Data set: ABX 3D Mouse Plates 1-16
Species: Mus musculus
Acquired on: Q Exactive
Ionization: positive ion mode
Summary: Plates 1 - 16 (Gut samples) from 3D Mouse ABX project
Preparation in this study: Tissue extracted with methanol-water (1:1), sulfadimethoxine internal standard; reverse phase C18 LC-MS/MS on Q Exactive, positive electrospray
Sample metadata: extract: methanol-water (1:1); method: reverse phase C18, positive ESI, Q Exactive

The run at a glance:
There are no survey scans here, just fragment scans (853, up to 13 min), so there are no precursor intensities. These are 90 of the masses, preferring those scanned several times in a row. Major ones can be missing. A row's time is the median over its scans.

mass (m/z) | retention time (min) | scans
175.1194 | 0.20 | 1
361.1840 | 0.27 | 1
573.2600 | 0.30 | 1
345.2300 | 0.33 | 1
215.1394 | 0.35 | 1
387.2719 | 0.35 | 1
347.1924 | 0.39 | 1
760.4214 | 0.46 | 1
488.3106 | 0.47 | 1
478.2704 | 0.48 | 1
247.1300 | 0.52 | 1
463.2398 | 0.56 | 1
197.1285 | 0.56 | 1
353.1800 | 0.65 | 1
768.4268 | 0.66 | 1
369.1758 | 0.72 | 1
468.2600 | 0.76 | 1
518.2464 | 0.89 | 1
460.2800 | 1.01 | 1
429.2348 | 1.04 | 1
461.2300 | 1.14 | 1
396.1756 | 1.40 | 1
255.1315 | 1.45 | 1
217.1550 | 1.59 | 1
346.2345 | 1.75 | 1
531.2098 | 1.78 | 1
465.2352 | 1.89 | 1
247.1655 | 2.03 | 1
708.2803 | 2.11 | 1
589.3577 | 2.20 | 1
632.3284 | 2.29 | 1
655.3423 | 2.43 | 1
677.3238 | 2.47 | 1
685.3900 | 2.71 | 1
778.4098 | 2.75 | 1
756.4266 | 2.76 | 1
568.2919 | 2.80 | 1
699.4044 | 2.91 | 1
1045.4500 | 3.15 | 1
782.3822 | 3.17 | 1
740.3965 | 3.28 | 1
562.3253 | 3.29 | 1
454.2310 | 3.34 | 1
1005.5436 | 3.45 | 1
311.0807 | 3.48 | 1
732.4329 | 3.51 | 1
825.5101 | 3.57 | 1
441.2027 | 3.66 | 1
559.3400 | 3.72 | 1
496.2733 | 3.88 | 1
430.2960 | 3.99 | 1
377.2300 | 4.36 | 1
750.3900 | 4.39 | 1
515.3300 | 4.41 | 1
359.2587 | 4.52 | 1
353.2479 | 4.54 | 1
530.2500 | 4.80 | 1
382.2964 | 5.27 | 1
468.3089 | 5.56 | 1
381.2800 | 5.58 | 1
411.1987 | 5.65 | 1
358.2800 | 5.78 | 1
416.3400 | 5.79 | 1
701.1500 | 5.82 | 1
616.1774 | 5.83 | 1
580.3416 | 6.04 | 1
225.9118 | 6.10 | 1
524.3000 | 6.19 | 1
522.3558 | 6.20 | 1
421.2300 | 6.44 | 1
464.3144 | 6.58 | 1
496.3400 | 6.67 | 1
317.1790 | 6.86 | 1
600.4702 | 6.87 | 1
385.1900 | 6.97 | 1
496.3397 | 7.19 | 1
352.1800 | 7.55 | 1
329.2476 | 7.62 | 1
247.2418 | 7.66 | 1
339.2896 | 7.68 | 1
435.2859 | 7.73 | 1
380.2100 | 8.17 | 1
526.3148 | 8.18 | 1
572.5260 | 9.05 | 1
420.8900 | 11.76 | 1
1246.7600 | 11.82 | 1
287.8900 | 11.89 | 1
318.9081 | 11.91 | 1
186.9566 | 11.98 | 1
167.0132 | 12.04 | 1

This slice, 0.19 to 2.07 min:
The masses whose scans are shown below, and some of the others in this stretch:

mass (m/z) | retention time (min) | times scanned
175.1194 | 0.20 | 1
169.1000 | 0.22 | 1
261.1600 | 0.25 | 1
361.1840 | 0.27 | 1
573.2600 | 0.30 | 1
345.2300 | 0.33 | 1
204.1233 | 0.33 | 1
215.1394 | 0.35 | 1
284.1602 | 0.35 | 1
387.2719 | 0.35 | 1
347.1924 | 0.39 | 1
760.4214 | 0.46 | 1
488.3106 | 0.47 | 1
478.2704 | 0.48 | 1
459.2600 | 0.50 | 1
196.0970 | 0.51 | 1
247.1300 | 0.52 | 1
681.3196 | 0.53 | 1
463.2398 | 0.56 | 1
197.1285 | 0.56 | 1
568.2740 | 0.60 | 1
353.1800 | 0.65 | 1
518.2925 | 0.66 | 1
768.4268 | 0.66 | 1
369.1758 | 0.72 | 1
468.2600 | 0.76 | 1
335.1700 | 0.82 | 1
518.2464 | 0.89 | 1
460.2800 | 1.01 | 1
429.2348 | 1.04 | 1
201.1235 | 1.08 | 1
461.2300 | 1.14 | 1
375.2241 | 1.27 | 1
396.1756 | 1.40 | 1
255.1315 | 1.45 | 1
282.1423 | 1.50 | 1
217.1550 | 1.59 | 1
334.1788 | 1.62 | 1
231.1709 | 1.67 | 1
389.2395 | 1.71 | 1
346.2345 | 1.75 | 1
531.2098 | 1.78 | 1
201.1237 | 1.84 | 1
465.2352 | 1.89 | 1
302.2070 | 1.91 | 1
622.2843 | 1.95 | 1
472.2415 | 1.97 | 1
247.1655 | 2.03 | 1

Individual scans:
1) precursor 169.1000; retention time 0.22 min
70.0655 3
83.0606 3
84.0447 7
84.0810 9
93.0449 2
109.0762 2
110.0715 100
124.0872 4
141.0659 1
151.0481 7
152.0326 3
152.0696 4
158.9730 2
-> No confident match or formula.

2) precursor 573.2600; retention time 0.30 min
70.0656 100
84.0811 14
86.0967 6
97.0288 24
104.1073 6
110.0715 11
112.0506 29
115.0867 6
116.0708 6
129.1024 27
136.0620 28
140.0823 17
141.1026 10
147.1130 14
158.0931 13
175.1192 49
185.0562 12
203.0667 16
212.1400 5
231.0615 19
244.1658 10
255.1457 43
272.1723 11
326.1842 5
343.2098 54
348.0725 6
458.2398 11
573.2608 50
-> Fragments with one fitting formula: 147.1130 C6H15N2O2+, 141.1026 C7H13N2O+, 140.0823 C6H10N3O+, 136.0620 C5H6N5+, 129.1024 C6H13N2O+, 116.0708 C5H10NO2+, 115.0867 C5H11N2O+, 112.0506 C4H6N3O+, 110.0715 C5H8N3+, 104.1073 C5H14NO+, 97.0288 C5H5O2+, 86.0967 C5H12N+, 84.0811 C5H10N+, 70.0656 C4H8N+. Commonly read as 136.0620 (protonated adenine), 70.0656 (proline immonium), though other structures fit.

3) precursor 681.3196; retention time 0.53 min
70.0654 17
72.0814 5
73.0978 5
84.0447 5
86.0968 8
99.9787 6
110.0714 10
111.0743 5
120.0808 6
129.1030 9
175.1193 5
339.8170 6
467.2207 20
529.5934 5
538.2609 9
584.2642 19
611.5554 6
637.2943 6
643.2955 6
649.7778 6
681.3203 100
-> C27H46N8NaO11+; most likely C27H46N8O11 as [M+Na]+. No structure assigned. Another ion of the same compound would help confirm this. (p = 0.72).
Assigned peaks: 70.0654: C4H8N+; 72.0814: C4H10N+; 84.0447: C4H6NO+; 86.0968: C5H12N+; 99.9787: C3O4+•; 110.0714: C5H8N3+; 120.0808: C8H10N+; 129.1030: C6H13N2O+; 175.1193: C6H15N4O2+; 584.2642: C22H39N7NaO10+ loss of C5H7NO; 681.3203: precursor

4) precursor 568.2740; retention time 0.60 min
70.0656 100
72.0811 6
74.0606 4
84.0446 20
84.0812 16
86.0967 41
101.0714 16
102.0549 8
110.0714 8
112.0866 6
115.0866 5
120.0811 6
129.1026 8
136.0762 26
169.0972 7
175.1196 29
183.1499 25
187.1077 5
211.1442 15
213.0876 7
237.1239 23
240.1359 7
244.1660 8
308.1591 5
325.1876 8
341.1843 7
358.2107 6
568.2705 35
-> Best ion formula, uncertain: C24H38N7O9+. Another ion of the same compound would help confirm this. (p = 0.60).
Assigned peaks: 70.0656: C4H8N+; 72.0811: C4H10N+; 74.0606: C3H8NO+; 84.0446: C4H6NO+; 84.0812: C5H10N+; 86.0967: C5H12N+; 101.0714: C4H9N2O+; 102.0549: C4H8NO2+; 110.0714: C5H8N3+; 112.0866: C5H10N3+; 115.0866: C5H11N2O+; 120.0811: C8H10N+; 129.1026: C6H13N2O+; 136.0762: C8H10NO+; 169.0972: C8H13N2O2+; 175.1196: C6H15N4O2+; 183.1499: C10H19N2O+; 187.1077: C8H15N2O3+; 211.1442: C11H19N2O2+; 213.0876: C9H13N2O4+; 237.1239: C12H17N2O3+; 244.1660: C11H22N3O3+; 568.2705: precursor

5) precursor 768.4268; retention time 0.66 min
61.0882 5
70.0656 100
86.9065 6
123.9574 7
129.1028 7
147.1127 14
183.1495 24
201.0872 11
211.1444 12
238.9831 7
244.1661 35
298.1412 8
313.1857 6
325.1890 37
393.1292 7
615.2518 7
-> Tentatively CC(C)CC(NC(=O)C1CCCN1C(=O)C(C)NC(=O)C(N)CCC(=O)O)C(=O)NC(CC(N)=O)C(=O)N1CCCC1C(=O)NC(CCCCN)C(=O)O or a related isomer (C34H57N9O11, [M+H]+). (p = 0.50). Likely class: Polypeptides.
Assigned peaks: 70.0656: C4H8N+; 129.1028: C6H13N2O+; 147.1127: C6H15N2O2+; 183.1495: C10H19N2O+; 201.0872: C8H13N2O4+; 211.1444: C11H19N2O2+; 244.1661: C11H22N3O3+; 313.1857: C13H29O8+
Chance of each structure for C34H57N9O11 [M+H]+: CC(C)CC(NC(=O)C1CCCN1C(=O)C(C)NC(=O)C(N)CCC(=O)O)C(=O)NC(CC(N)=O)C(=O)N1CCCC1C(=O)NC(CCCCN)C(=O)O 0.20; none of these 0.80

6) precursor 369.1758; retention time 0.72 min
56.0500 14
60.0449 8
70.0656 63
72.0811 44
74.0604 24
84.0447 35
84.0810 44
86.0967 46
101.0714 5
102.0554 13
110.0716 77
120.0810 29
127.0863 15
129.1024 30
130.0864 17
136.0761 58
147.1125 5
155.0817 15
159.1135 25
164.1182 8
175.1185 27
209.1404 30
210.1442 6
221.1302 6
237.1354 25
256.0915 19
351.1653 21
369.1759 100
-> C14H26N4NaO6+; most likely C14H26N4O6 as [M+Na]+. No structure assigned. Another ion of the same compound would help confirm this. (p = 0.76).
Assigned peaks: 56.0500: C3H6N+; 60.0449: C2H6NO+; 70.0656: C4H8N+; 72.0811: C4H10N+; 74.0604: C3H8NO+; 84.0447: C4H6NO+; 84.0810: C5H10N+; 86.0967: C5H12N+; 101.0714: C4H9N2O+; 102.0554: C4H8NO2+; 110.0716: C5H8N3+; 120.0810: C8H10N+; 127.0863: C6H11N2O+; 129.1024: C6H13N2O+; 130.0864: C6H12NO2+; 136.0761: C8H10NO+; 147.1125: C6H15N2O2+; 155.0817: C7H11N2O2+; 159.1135: C7H15N2O2+; 164.1182: C9H14N3+; 175.1185: C6H15N4O2+ loss of C8H11NaO4; 209.1404: C10H17N4O+ loss of C4H9NaO5; 237.1354: C11H17N4O2+; 256.0915: C8H15N3NaO5+ loss of C6H11NO; 351.1653: C14H24N4NaO5+ loss of H2O; 369.1759: precursor

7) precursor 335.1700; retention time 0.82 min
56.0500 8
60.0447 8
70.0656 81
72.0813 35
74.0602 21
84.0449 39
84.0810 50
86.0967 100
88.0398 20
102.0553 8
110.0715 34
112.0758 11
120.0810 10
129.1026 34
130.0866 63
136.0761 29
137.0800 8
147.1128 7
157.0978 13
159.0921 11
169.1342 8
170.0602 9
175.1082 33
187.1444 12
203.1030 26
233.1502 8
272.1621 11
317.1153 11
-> Fragments with one fitting formula: 169.1342 C9H17N2O+, 159.0921 C10H11N2+, 157.0978 C7H13N2O2+, 147.1128 C6H15N2O2+, 136.0761 C8H10NO+, 130.0866 C6H12NO2+, 129.1026 C6H13N2O+, 120.0810 C8H10N+, 112.0758 C6H10NO+, 110.0715 C5H8N3+, 102.0553 C4H8NO2+, 88.0398 C3H6NO2+, 86.0967 C5H12N+, 84.0810 C5H10N+, 84.0449 C4H6NO+, 74.0602 C3H8NO+, 72.0813 C4H10N+, 70.0656 C4H8N+, 60.0447 C2H6NO+, 56.0500 C3H6N+. Commonly read as 136.0761 (tyrosine immonium), 110.0715 (histidine immonium), 86.0967 (leucine or isoleucine immonium), though other structures fit.

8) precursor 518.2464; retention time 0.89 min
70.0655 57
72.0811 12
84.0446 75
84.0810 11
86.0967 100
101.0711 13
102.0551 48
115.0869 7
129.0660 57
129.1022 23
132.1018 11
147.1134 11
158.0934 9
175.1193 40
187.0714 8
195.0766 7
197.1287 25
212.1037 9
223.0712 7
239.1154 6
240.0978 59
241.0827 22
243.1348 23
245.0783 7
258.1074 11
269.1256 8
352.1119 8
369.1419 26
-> Best ion formula, uncertain: C21H36N5O10+. (p = 0.75).
Assigned peaks: 70.0655: C4H8N+; 72.0811: C4H10N+; 84.0446: C4H6NO+; 84.0810: C5H10N+; 86.0967: C5H12N+; 101.0711: C4H9N2O+; 102.0551: C4H8NO2+; 115.0869: C5H11N2O+; 129.0660: C5H9N2O2+; 129.1022: C6H13N2O+; 132.1018: C6H14NO2+; 147.1134: C6H15N2O2+; 158.0934: C6H12N3O2+; 175.1193: C6H15N4O2+; 187.0714: C7H11N2O4+; 195.0766: C9H11N2O3+; 197.1287: C10H17N2O2+; 212.1037: C9H14N3O3+; 223.0712: C10H11N2O4+; 240.0978: C10H14N3O4+; 241.0827: C10H13N2O5+; 243.1348: C11H19N2O4+; 245.0783: C9H13N2O6+; 269.1256: C11H17N4O4+; 369.1419: C15H21N4O7+ loss of C6H15NO3

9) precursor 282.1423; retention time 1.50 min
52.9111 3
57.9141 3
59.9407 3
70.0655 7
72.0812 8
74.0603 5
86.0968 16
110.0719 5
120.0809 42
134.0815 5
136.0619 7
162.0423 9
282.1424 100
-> C11H21N3NaO4+; most likely C11H21N3O4 as [M+Na]+. No structure assigned. (p = 0.91). Likely class: Carboxylic acids and derivatives. Another ion of the same compound would help confirm this.
Assigned peaks: 70.0655: C4H8N+; 72.0812: C4H10N+; 74.0603: C3H8NO+; 86.0968: C5H12N+ loss of C6H9N2NaO4; 110.0719: C5H8N3+ loss of C6H13NaO4; 120.0809: C8H10N+; 134.0815: C5H12NO3+ loss of C6H9N2NaO; 282.1424: precursor

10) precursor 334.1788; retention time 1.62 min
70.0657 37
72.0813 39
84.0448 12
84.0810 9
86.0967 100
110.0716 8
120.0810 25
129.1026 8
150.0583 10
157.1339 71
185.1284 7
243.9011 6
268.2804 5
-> C14H28N3O4S+; most likely C14H27N3O4S as [M+H]+. No structure assigned. (p = 0.97).
Assigned peaks: 70.0657: C4H8N+; 72.0813: C4H10N+; 84.0448: C4H6NO+; 84.0810: C5H10N+; 86.0967: C5H12N+; 110.0716: C5H8N3+; 120.0810: C8H10N+; 129.1026: C6H13N2O+; 150.0583: C5H12NO2S+ loss of C9H16N2O2; 157.1339: C8H17N2O+ loss of C6H11NO3S; 185.1284: C9H17N2O2+ loss of C5H11NO2S

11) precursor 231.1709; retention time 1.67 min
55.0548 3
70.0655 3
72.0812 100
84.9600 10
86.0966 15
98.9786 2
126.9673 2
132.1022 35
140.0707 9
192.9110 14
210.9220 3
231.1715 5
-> C11H23N2O3+; most likely C11H22N2O3 as [M+H]+. No structure assigned. (p = 0.96). Likely class: Carboxylic acids and derivatives.
Assigned peaks: 72.0812: C4H10N+ loss of C7H13NO3; 86.0966: C5H12N+ loss of C6H11NO3; 132.1022: C6H14NO2+ loss of C5H9NO; 231.1715: precursor
Chance of each structure for C11H22N2O3 [M+H]+: Valylleucine, CC(C)CC(NC(=O)C(N)C(C)C)C(=O)O 0.08; ValylIsoleucine, CCC(C)C(NC(=O)C(N)C(C)C)C(=O)O 0.05; none of these 0.87

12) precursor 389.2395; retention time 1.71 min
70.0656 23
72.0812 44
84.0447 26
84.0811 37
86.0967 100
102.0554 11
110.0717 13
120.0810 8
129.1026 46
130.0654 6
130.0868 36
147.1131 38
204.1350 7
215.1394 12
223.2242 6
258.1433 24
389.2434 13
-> C17H33N4O6+; most likely C17H32N4O6 as [M+H]+. No structure assigned. (p = 0.93). Likely class: Polypeptides.
Assigned peaks: 70.0656: C4H8N+; 72.0812: C4H10N+; 84.0447: C4H6NO+; 84.0811: C5H10N+; 86.0967: C5H12N+; 102.0554: C4H8NO2+; 110.0717: C5H8N3+; 120.0810: C8H10N+; 129.1026: C6H13N2O+; 130.0654: C9H8N+; 130.0868: C6H12NO2+; 147.1131: C6H15N2O2+; 204.1350: C8H18N3O3+ loss of C9H15NO3; 215.1394: C10H19N2O3+ loss of C7H14N2O3; 389.2434: precursor

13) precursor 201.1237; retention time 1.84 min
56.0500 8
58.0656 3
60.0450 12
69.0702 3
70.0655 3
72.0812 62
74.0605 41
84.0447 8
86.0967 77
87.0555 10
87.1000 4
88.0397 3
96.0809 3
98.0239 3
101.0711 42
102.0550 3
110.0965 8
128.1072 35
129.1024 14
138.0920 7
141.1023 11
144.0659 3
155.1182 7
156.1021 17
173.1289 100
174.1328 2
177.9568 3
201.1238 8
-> Ion formula C9H17N2O3+; adduct and structure open. (p = 0.99). Likely class: Carboxylic acids and derivatives.
Assigned peaks: 56.0500: C3H6N+ loss of C6H11NO3; 60.0450: C2H6NO+ loss of C7H11NO2; 72.0812: C4H10N+ loss of C5H7NO3; 74.0605: C3H8NO+ loss of C6H9NO2; 84.0447: C4H6NO+ loss of C5H11NO2; 86.0967: C5H12N+ loss of C4H5NO3; 87.0555: C3H7N2O+ loss of C6H10O2; 101.0711: C4H9N2O+ loss of C5H8O2; 110.0965: C7H12N+ loss of C2H5NO3; 128.1072: C7H14NO+ loss of C2H3NO2; 129.1024: C6H13N2O+ loss of C3H4O2; 138.0920: C8H12NO+ loss of CH5NO2; 141.1023: C7H13N2O+ loss of C2H4O2; 155.1182: C8H15N2O+ loss of CH2O2; 156.1021: C8H14NO2+ loss of CH3NO; 173.1289: C8H17N2O2+ loss of CO; 201.1238: precursor

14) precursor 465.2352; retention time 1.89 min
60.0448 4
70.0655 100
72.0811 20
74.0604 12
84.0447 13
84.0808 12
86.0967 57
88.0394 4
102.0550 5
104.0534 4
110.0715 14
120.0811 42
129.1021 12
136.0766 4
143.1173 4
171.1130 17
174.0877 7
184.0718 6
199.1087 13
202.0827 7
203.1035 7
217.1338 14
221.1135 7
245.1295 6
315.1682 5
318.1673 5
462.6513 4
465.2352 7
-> C22H33N4O7+; most likely C22H32N4O7 as [M+H]+. No structure assigned. (p = 0.98). Likely class: Polypeptides.
Assigned peaks: 70.0655: C4H8N+; 72.0811: C4H10N+; 74.0604: C3H8NO+; 84.0447: C4H6NO+; 84.0808: C5H10N+; 86.0967: C5H12N+; 102.0550: C4H8NO2+; 110.0715: C5H8N3+; 120.0811: C8H10N+; 129.1021: C6H13N2O+; 171.1130: C8H15N2O2+; 174.0877: C6H12N3O3+; 184.0718: C7H10N3O3+; 199.1087: C9H15N2O3+; 202.0827: C7H12N3O4+; 203.1035: C8H15N2O4+; 217.1338: C13H17N2O+; 221.1135: C8H17N2O5+; 245.1295: C14H17N2O2+; 318.1673: C13H24N3O6+ loss of C9H9NO; 465.2352: precursor
Chance of each structure for C22H32N4O7 [M+H]+: CC(O)C(NC(=O)C(NC(=O)C1CCCN1C(=O)C(N)Cc1ccccc1)C(C)O)C(=O)O (in silico) 0.20; none of these 0.80

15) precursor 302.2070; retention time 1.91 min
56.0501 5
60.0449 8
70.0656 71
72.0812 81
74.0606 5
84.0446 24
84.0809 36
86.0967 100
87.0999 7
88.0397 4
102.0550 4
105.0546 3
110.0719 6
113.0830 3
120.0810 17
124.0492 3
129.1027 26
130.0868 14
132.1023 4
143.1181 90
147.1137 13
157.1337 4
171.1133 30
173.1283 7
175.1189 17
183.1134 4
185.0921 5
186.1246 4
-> C14H28N3O4+; most likely C14H27N3O4 as [M+H]+. No structure assigned. (p = 0.94).
Assigned peaks: 56.0501: C3H6N+; 60.0449: C2H6NO+; 70.0656: C4H8N+; 72.0812: C4H10N+; 74.0606: C3H8NO+; 84.0446: C4H6NO+; 84.0809: C5H10N+; 86.0967: C5H12N+; 88.0397: C3H6NO2+; 110.0719: C5H8N3+ loss of C9H20O4; 120.0810: C8H10N+; 129.1027: C6H13N2O+ loss of C8H15NO3; 130.0868: C6H12NO2+ loss of C8H16N2O2; 132.1023: C6H14NO2+ loss of C8H14N2O2; 143.1181: C7H15N2O+ loss of C7H13NO3; 147.1137: C6H15N2O2+ loss of C8H13NO2; 157.1337: C8H17N2O+ loss of C6H11NO3; 171.1133: C8H15N2O2+ loss of C6H13NO2; 173.1283: C8H17N2O2+ loss of C6H11NO2; 185.0921: C8H13N2O3+ loss of C6H15NO
Chance of each structure for C14H27N3O4 [M+H]+: Ala-Val-Ile, CCC(C)C(NC(=O)C(NC(=O)C(C)N)C(C)C)C(=O)O 0.17; Ala-Val-Leu, CC(C)CC(NC(=O)C(NC(=O)C(C)N)C(C)C)C(=O)O 0.12; none of these 0.71

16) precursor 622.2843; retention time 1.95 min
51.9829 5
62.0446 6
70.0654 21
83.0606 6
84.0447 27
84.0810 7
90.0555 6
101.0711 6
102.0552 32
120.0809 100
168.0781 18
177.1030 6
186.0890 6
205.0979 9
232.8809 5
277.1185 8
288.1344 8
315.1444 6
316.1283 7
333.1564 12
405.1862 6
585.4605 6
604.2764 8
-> C27H40N7O10+; most likely C27H39N7O10 as [M+H]+. No structure assigned. (p = 0.93). Likely class: Polypeptides.
Assigned peaks: 70.0654: C4H8N+; 83.0606: C4H7N2+; 84.0447: C4H6NO+; 84.0810: C5H10N+; 90.0555: C3H8NO2+; 101.0711: C4H9N2O+; 102.0552: C4H8NO2+; 120.0809: C8H10N+; 168.0781: C9H12O3+•; 177.1030: C10H13N2O+; 205.0979: C11H13N2O2+; 277.1185: C14H17N2O4+; 288.1344: C15H18N3O3+
Chance of each structure for C27H39N7O10 [M+H]+: CC(NC(=O)C(C)NC(=O)C(CCC(=O)O)NC(=O)C(Cc1ccccc1)NC(=O)CNC(=O)C(N)CCC(N)=O)C(=O)O (in silico) 0.11; none of these 0.89

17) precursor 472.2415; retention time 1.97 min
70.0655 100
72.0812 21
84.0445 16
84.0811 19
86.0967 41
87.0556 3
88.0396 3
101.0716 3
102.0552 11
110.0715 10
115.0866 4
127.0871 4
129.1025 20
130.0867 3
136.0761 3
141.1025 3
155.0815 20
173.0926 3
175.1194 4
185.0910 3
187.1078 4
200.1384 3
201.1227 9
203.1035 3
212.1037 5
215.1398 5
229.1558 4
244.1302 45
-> Ion formula C20H34N5O8+; adduct and structure open. (p = 0.95).
Assigned peaks: 70.0655: C4H8N+; 72.0812: C4H10N+; 84.0445: C4H6NO+; 84.0811: C5H10N+; 86.0967: C5H12N+; 102.0552: C4H8NO2+; 110.0715: C5H8N3+; 127.0871: C6H11N2O+; 129.1025: C6H13N2O+; 155.0815: C7H11N2O2+; 212.1037: C9H14N3O3+; 215.1398: C10H19N2O3+; 244.1302: C10H18N3O4+

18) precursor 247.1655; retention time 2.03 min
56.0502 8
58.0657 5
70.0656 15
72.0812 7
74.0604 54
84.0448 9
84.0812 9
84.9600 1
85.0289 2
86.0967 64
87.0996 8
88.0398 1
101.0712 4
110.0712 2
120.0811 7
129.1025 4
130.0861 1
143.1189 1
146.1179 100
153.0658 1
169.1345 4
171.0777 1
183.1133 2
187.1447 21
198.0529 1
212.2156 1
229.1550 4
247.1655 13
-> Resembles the [M+H]+ spectrum of Thr-Ile (CCC(C)C(NC(=O)C(N)C(C)O)C(=O)O, m/z 233.1496); the precursor differs by +CH2. Formula C11H22N2O4, [M+H]+. Reads as one more CH2 (methylated form or homolog). The link is tentative.
Assigned peaks: 56.0502: C3H6N+ loss of C8H17NO4; 58.0657: C3H8N+ loss of C8H15NO4; 70.0656: C4H8N+ loss of C7H15NO4; 72.0812: C4H10N+ loss of C7H13NO4; 74.0604: C3H8NO+ loss of C8H15NO3; 84.0448: C4H6NO+ loss of C7H17NO3; 84.0812: C5H10N+ loss of C6H13NO4; 86.0967: C5H12N+ loss of C6H11NO4; 88.0398: C3H6NO2+ loss of C8H17NO2; 101.0712: C4H9N2O+ loss of C7H14O3; 120.0811: C8H10N+; 129.1025: C6H13N2O+ loss of C5H10O3; 130.0861: C6H12NO2+ loss of C5H11NO2; 143.1189: C7H15N2O+ loss of C4H8O3; 146.1179: C7H16NO2+ loss of C4H7NO2; 169.1345: C9H17N2O+ loss of C2H6O3; 187.1447: C9H19N2O2+ loss of C2H4O2; 229.1550: C11H21N2O3+ loss of H2O; 247.1655: precursor

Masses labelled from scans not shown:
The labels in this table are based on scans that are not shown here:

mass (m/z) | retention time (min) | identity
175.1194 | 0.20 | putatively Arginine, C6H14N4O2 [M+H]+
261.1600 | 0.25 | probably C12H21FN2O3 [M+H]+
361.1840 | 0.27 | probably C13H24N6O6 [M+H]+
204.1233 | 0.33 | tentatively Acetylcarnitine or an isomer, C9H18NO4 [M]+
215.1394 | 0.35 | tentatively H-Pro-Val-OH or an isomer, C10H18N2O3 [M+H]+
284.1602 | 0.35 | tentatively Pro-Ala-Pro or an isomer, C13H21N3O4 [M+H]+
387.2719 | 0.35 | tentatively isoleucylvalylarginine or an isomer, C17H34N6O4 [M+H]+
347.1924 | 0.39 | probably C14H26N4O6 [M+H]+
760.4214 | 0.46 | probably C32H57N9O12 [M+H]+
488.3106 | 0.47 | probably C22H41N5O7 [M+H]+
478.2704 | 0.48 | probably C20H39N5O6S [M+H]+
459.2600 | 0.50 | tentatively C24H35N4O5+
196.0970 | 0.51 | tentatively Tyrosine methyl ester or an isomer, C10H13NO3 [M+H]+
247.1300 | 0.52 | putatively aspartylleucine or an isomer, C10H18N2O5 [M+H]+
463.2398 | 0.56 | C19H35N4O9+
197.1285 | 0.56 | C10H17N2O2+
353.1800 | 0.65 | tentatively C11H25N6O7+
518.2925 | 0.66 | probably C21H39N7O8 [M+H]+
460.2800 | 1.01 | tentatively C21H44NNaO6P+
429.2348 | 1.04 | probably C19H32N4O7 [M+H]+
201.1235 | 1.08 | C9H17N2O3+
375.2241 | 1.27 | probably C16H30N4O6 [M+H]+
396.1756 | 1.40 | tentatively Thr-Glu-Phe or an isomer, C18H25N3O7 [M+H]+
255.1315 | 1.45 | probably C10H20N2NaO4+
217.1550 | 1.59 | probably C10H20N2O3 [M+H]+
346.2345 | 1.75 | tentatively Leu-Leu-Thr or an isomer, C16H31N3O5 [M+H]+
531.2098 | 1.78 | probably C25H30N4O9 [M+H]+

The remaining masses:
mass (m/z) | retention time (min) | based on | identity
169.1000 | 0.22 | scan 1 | not assigned
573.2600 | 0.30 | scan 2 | not assigned
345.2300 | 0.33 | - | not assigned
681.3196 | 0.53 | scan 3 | probably C27H46N8O11 [M+Na]+
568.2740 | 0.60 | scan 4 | tentatively C24H38N7O9+
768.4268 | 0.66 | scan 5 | tentatively CC(C)CC(NC(=O)C1CCCN1C(=O)C(C)NC(=O)C(N)CCC(=O)O)C(=O)NC(CC(N)=O)C(=O)N1CCCC1C(=O)NC(CCCCN)C(=O)O or an isomer, C34H57N9O11 [M+H]+
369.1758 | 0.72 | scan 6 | probably C14H26N4O6 [M+Na]+
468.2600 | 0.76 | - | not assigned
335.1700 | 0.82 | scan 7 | not assigned
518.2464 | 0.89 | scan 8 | tentatively C21H36N5O10+
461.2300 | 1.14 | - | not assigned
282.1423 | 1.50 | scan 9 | probably C11H21N3O4 [M+Na]+
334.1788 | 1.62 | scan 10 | probably C14H27N3O4S [M+H]+
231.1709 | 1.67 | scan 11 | probably C11H22N2O3 [M+H]+
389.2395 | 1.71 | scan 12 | probably C17H32N4O6 [M+H]+
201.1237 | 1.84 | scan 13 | C9H17N2O3+
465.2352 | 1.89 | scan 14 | probably C22H32N4O7 [M+H]+
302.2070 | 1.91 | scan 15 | probably C14H27N3O4 [M+H]+
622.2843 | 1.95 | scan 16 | probably C27H39N7O10 [M+H]+
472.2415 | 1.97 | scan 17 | C20H34N5O8+
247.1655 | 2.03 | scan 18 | probably C11H22N2O4 [M+H]+